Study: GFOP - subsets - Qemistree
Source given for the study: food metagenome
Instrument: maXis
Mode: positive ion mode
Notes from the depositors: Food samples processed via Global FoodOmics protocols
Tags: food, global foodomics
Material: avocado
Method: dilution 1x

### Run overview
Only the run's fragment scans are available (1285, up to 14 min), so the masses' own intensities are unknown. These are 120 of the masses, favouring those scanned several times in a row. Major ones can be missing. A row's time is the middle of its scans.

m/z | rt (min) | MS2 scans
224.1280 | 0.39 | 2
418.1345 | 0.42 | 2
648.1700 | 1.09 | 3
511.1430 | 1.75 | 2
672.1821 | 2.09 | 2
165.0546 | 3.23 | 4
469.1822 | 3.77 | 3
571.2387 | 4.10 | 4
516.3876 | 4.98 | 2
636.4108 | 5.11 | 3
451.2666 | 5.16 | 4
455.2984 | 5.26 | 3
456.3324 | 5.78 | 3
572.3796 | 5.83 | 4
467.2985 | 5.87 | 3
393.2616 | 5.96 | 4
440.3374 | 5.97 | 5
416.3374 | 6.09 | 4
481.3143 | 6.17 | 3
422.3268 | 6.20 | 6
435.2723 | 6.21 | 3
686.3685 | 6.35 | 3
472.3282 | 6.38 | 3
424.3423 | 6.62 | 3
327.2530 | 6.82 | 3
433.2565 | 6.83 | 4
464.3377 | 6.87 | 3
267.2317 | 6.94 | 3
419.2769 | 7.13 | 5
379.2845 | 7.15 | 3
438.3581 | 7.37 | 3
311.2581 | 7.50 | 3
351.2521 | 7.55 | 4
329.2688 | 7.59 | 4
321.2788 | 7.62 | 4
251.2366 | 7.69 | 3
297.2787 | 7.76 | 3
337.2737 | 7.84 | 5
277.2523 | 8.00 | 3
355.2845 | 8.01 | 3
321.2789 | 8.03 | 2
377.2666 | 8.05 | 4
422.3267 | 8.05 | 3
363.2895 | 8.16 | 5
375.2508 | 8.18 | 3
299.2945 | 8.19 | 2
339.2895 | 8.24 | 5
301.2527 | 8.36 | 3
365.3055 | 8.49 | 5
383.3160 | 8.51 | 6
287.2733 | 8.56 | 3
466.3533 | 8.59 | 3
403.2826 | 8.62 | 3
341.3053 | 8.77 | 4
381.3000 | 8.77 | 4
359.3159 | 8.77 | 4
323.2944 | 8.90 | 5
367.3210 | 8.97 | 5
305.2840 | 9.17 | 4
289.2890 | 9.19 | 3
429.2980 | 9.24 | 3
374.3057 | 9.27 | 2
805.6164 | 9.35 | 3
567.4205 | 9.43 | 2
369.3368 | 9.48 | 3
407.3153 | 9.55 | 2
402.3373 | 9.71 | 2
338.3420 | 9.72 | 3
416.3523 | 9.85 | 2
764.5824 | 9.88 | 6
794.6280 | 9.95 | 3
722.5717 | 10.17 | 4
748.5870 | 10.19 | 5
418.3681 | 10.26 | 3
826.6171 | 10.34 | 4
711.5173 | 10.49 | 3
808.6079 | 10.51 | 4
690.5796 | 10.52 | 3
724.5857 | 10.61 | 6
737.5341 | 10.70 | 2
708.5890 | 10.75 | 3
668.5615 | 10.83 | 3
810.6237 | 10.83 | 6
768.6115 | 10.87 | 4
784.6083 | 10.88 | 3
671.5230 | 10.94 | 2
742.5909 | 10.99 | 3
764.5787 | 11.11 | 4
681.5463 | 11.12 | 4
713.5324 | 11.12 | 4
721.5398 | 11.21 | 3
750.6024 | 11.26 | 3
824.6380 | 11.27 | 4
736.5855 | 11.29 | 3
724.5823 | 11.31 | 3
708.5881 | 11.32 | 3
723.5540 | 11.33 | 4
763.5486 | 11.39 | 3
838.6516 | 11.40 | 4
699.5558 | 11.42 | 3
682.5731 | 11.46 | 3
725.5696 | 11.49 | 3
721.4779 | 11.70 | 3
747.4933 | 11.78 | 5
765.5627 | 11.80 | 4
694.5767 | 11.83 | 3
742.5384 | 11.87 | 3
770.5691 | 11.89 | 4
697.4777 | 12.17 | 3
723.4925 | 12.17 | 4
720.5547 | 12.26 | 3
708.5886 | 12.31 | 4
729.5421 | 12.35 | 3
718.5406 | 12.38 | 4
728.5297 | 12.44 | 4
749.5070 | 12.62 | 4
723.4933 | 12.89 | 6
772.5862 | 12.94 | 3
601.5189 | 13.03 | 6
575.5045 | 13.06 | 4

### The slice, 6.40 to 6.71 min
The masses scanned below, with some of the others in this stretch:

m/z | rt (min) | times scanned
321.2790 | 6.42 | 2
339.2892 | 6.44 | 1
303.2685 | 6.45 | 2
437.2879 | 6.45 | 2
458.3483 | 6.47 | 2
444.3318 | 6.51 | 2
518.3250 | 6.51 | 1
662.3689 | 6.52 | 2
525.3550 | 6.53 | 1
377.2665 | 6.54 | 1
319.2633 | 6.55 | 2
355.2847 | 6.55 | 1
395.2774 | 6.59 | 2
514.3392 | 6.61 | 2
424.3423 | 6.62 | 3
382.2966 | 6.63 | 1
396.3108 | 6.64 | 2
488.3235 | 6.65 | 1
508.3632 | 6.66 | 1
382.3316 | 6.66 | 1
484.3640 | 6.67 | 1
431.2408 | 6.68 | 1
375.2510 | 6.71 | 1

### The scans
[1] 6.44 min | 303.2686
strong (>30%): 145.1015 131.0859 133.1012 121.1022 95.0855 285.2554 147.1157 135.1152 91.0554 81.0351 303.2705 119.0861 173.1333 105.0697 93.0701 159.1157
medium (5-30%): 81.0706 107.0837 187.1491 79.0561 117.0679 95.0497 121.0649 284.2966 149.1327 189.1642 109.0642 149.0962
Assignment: Composition C21H35O+; not identified further. (p = 0.99).
Peak formulas, by exact mass:
303.2705 = C21H35O+ (precursor)
189.1642 = C14H21+
187.1491 = C14H19+
173.1333 = C13H17+
149.1327 = C11H17+
149.0962 = C10H13O+
145.1015 = C11H13+
133.1012 = C10H13+
131.0859 = C10H11+
121.0649 = C8H9O+
119.0861 = C9H11+
109.0642 = C7H9O+
105.0697 = C8H9+
95.0855 = C7H11+
95.0497 = C6H7O+
93.0701 = C7H9+
81.0706 = C6H9+

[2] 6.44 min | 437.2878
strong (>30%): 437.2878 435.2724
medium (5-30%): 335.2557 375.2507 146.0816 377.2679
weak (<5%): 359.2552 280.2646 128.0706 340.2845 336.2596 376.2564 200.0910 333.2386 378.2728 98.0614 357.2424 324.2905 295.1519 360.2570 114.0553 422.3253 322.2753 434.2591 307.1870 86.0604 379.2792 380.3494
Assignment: Tentative composition C23H42NaO6+.

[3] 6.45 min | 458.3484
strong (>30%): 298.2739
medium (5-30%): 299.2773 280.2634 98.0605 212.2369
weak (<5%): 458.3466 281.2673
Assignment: Formula candidates: C25H48NO6+, score 0.42. Low-mass fragments fit 98.0605 C5H8NO+.

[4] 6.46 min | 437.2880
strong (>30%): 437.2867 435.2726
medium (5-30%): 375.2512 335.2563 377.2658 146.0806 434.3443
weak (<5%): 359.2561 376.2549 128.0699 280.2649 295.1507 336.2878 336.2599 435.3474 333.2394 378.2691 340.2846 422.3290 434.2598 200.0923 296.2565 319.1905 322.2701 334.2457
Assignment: Tentative composition C23H42NaO6+.

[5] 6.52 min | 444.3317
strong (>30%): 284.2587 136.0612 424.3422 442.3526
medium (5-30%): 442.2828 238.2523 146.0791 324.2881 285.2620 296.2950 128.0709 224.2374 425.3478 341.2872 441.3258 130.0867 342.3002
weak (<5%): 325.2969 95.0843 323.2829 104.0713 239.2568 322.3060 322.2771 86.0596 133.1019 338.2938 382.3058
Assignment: Low-mass fragments fit 130.0867 C6H12NO2+, 128.0709 C6H10NO2+.

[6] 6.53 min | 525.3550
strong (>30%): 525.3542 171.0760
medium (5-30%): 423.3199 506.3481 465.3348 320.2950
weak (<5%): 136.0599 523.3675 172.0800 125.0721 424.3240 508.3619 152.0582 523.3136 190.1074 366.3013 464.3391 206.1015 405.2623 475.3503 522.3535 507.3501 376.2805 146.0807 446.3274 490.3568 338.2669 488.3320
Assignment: Precursor loses C2H4O2 to 465.3348. Low-mass fragments fit 171.0760 C7H11N2O3+.

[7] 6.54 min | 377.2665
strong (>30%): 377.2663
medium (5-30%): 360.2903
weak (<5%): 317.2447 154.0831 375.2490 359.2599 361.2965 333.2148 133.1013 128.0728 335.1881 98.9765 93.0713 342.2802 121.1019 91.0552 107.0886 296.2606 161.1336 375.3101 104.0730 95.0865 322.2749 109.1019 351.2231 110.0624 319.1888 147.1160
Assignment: Tentative composition C21H38NaO4+.

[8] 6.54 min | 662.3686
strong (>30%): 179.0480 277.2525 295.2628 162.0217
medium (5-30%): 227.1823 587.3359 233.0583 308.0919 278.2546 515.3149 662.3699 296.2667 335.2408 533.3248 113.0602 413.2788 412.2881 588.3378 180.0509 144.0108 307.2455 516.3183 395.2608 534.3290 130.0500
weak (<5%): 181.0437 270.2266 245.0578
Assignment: Precursor loses C2H5NO2 to 587.3359. Low-mass fragments fit 130.0500 C5H8NO3+, 113.0602 C6H9O2+.

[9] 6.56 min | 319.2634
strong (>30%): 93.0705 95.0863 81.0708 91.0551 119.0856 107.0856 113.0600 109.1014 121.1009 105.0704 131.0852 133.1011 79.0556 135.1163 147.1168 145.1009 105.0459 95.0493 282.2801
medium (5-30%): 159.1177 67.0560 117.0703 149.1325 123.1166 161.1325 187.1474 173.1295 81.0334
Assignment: Composition C21H35O2+; not identified further. (p = 1.00).
Peak formulas, by exact mass:
187.1474 = C14H19+
161.1325 = C12H17+
159.1177 = C12H15+
149.1325 = C11H17+
147.1168 = C11H15+
145.1009 = C11H13+
133.1011 = C10H13+
131.0852 = C10H11+
123.1166 = C9H15+
119.0856 = C9H11+
117.0703 = C9H9+
113.0600 = C6H9O2+
109.1014 = C8H13+
107.0856 = C8H11+
105.0704 = C8H9+
95.0863 = C7H11+
95.0493 = C6H7O+
93.0705 = C7H9+
91.0551 = C7H7+
81.0708 = C6H9+
81.0334 = C5H5O+

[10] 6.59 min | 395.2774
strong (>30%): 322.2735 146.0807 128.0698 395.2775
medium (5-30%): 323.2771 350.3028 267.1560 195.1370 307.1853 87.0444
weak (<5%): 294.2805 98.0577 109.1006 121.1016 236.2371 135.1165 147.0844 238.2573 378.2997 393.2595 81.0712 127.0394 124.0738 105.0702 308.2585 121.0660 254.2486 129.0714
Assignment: Low-mass fragments fit 146.0807 C6H12NO3+, 87.0444 C4H7O2+.

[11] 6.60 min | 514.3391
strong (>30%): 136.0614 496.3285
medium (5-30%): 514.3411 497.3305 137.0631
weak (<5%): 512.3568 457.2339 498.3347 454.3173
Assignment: Precursor loses H2O to 496.3285.

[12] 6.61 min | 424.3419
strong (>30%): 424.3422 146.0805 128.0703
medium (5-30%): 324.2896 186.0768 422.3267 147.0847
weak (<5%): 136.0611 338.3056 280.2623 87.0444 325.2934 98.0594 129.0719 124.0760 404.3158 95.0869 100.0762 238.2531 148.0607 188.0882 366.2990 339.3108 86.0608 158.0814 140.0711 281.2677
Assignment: Tentative composition C25H46NO4+. (p = 0.81).
Peak formulas, by exact mass:
424.3422 = C25H46NO4+ (precursor)
338.3056 = C21H40NO2+ (C4H6O2 lost)
324.2896 = C20H38NO2+
186.0768 = C8H12NO4+
146.0805 = C6H12NO3+
136.0611 = C4H10NO4+
128.0703 = C6H10NO2+
87.0444 = C4H7O2+

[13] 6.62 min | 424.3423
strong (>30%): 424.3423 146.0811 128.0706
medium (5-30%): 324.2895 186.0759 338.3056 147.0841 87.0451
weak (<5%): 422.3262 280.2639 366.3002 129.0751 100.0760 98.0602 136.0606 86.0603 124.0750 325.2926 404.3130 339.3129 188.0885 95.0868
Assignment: Tentative composition C25H46NO4+. (p = 0.81).
Peak formulas, by exact mass:
424.3423 = C25H46NO4+ (precursor)
338.3056 = C21H40NO2+ (C4H6O2 lost)
324.2895 = C20H38NO2+
280.2639 = C18H34NO+
186.0759 = C8H12NO4+
146.0811 = C6H12NO3+
128.0706 = C6H10NO2+
87.0451 = C4H7O2+

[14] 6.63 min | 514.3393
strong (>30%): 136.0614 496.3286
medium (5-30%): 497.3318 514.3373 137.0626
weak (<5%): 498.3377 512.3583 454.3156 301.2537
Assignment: Precursor loses H2O to 496.3286.

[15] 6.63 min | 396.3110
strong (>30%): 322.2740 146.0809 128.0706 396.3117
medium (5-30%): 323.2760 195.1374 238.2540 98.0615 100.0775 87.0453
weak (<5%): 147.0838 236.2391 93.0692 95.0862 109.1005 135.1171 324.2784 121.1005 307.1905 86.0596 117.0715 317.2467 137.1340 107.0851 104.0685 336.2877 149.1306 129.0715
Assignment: Composition C23H42NO4+; not identified further. (p = 1.00).
Peak formulas, by exact mass:
396.3117 = C23H42NO4+ (precursor)
322.2740 = C20H36NO2+ (C3H6O2 lost)
238.2540 = C16H32N+
195.1374 = C12H19O2+
146.0809 = C6H12NO3+
128.0706 = C6H10NO2+
93.0692 = C7H9+

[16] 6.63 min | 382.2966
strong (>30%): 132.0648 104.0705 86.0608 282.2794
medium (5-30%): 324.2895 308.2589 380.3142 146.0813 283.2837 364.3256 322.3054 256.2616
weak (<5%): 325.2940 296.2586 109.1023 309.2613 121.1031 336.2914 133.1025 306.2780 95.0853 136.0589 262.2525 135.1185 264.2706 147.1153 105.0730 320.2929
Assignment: Low-mass fragments fit 146.0813 C6H12NO3+, 104.0705 C4H10NO2+.

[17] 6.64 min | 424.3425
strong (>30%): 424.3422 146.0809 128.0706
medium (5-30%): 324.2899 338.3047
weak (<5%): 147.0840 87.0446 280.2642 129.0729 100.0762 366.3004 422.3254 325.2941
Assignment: Tentative composition C25H46NO4+. (p = 0.81).
Peak formulas, by exact mass:
424.3422 = C25H46NO4+ (precursor)
338.3047 = C21H40NO2+ (C4H6O2 lost)
324.2899 = C20H38NO2+
280.2642 = C18H34NO+
146.0809 = C6H12NO3+
128.0706 = C6H10NO2+
87.0446 = C4H7O2+

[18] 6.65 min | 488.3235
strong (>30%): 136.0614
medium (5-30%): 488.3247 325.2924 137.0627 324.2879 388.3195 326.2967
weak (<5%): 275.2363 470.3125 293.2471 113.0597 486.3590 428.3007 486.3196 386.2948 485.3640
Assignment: No annotation.

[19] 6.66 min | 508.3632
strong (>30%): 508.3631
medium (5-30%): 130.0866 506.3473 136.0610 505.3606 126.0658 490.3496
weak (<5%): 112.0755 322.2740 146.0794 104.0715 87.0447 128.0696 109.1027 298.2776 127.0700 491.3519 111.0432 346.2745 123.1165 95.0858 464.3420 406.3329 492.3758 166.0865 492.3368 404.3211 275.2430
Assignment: Tentative composition C29H50NO6+.

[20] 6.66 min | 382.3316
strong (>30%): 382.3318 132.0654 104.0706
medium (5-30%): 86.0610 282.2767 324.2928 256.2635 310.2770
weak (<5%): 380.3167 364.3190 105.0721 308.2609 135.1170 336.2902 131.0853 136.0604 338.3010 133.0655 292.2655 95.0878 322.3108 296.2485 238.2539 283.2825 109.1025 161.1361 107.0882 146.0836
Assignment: C23H44NO3+; most likely C23H43NO3 as [M+H]+. No structure assigned. (p = 0.82).
Peak formulas, by exact mass:
382.3318 = C23H44NO3+ (precursor)
256.2635 = C16H34NO+
132.0654 = C5H10NO3+
104.0706 = C4H10NO2+
86.0610 = C4H8NO+

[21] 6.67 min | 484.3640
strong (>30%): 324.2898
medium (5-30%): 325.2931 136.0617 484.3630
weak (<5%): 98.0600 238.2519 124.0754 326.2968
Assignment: Tentative composition C27H50NO6+. (p = 0.73).
Candidates for C27H49NO6 [M+H]+, with the chance of each:
0.12 CCCCCCCCCCCCCC=CC(OC(C)=O)C(COC(C)=O)NC(=O)OC(C)(C)C
0.88 something else
Peak formulas, by exact mass:
484.3630 = C27H50NO6+ (precursor)
324.2898 = C20H38NO2+

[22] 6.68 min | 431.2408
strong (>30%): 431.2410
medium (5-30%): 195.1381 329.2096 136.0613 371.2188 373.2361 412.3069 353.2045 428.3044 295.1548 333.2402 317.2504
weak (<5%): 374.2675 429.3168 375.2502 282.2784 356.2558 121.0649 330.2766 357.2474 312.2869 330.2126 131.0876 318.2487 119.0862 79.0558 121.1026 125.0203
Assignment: Tentative composition C23H36NaO6+. (p = 0.83).
Peak formulas, by exact mass:
431.2410 = C23H36NaO6+ (precursor)
375.2502 = C21H36NaO4+ (C2O2 lost)
373.2361 = C21H34NaO4+ (C2H2O2 lost)
371.2188 = C21H32NaO4+ (C2H4O2 lost)
333.2402 = C19H34NaO3+ (C4H2O3 lost)
329.2096 = C19H30NaO3+
295.1548 = C16H23O5+
195.1381 = C12H19O2+
125.0203 = C4H6NaO3+
121.0649 = C8H9O+
119.0862 = C9H11+

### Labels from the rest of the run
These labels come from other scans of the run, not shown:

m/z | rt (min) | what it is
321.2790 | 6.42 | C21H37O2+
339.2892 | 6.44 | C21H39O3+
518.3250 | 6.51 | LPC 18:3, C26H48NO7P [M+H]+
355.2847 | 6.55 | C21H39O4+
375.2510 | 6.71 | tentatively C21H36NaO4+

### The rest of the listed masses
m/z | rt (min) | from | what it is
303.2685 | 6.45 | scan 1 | C21H35O+
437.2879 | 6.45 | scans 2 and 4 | tentatively C23H42NaO6+
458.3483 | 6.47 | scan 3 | no label
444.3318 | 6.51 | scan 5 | no label
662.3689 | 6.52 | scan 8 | no label
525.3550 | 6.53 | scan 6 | no label
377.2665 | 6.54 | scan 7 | tentatively C21H38NaO4+
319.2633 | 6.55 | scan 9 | C21H35O2+
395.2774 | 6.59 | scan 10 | no label
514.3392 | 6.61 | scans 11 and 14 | no label
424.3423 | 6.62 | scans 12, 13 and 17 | tentatively C25H46NO4+
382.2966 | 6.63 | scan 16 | no label
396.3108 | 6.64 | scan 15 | C23H42NO4+
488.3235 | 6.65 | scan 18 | no label
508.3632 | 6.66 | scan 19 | tentatively C29H50NO6+
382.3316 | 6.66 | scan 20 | probably C23H43NO3 [M+H]+
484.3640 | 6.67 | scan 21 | tentatively C27H50NO6+
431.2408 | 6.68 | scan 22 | tentatively C23H36NaO6+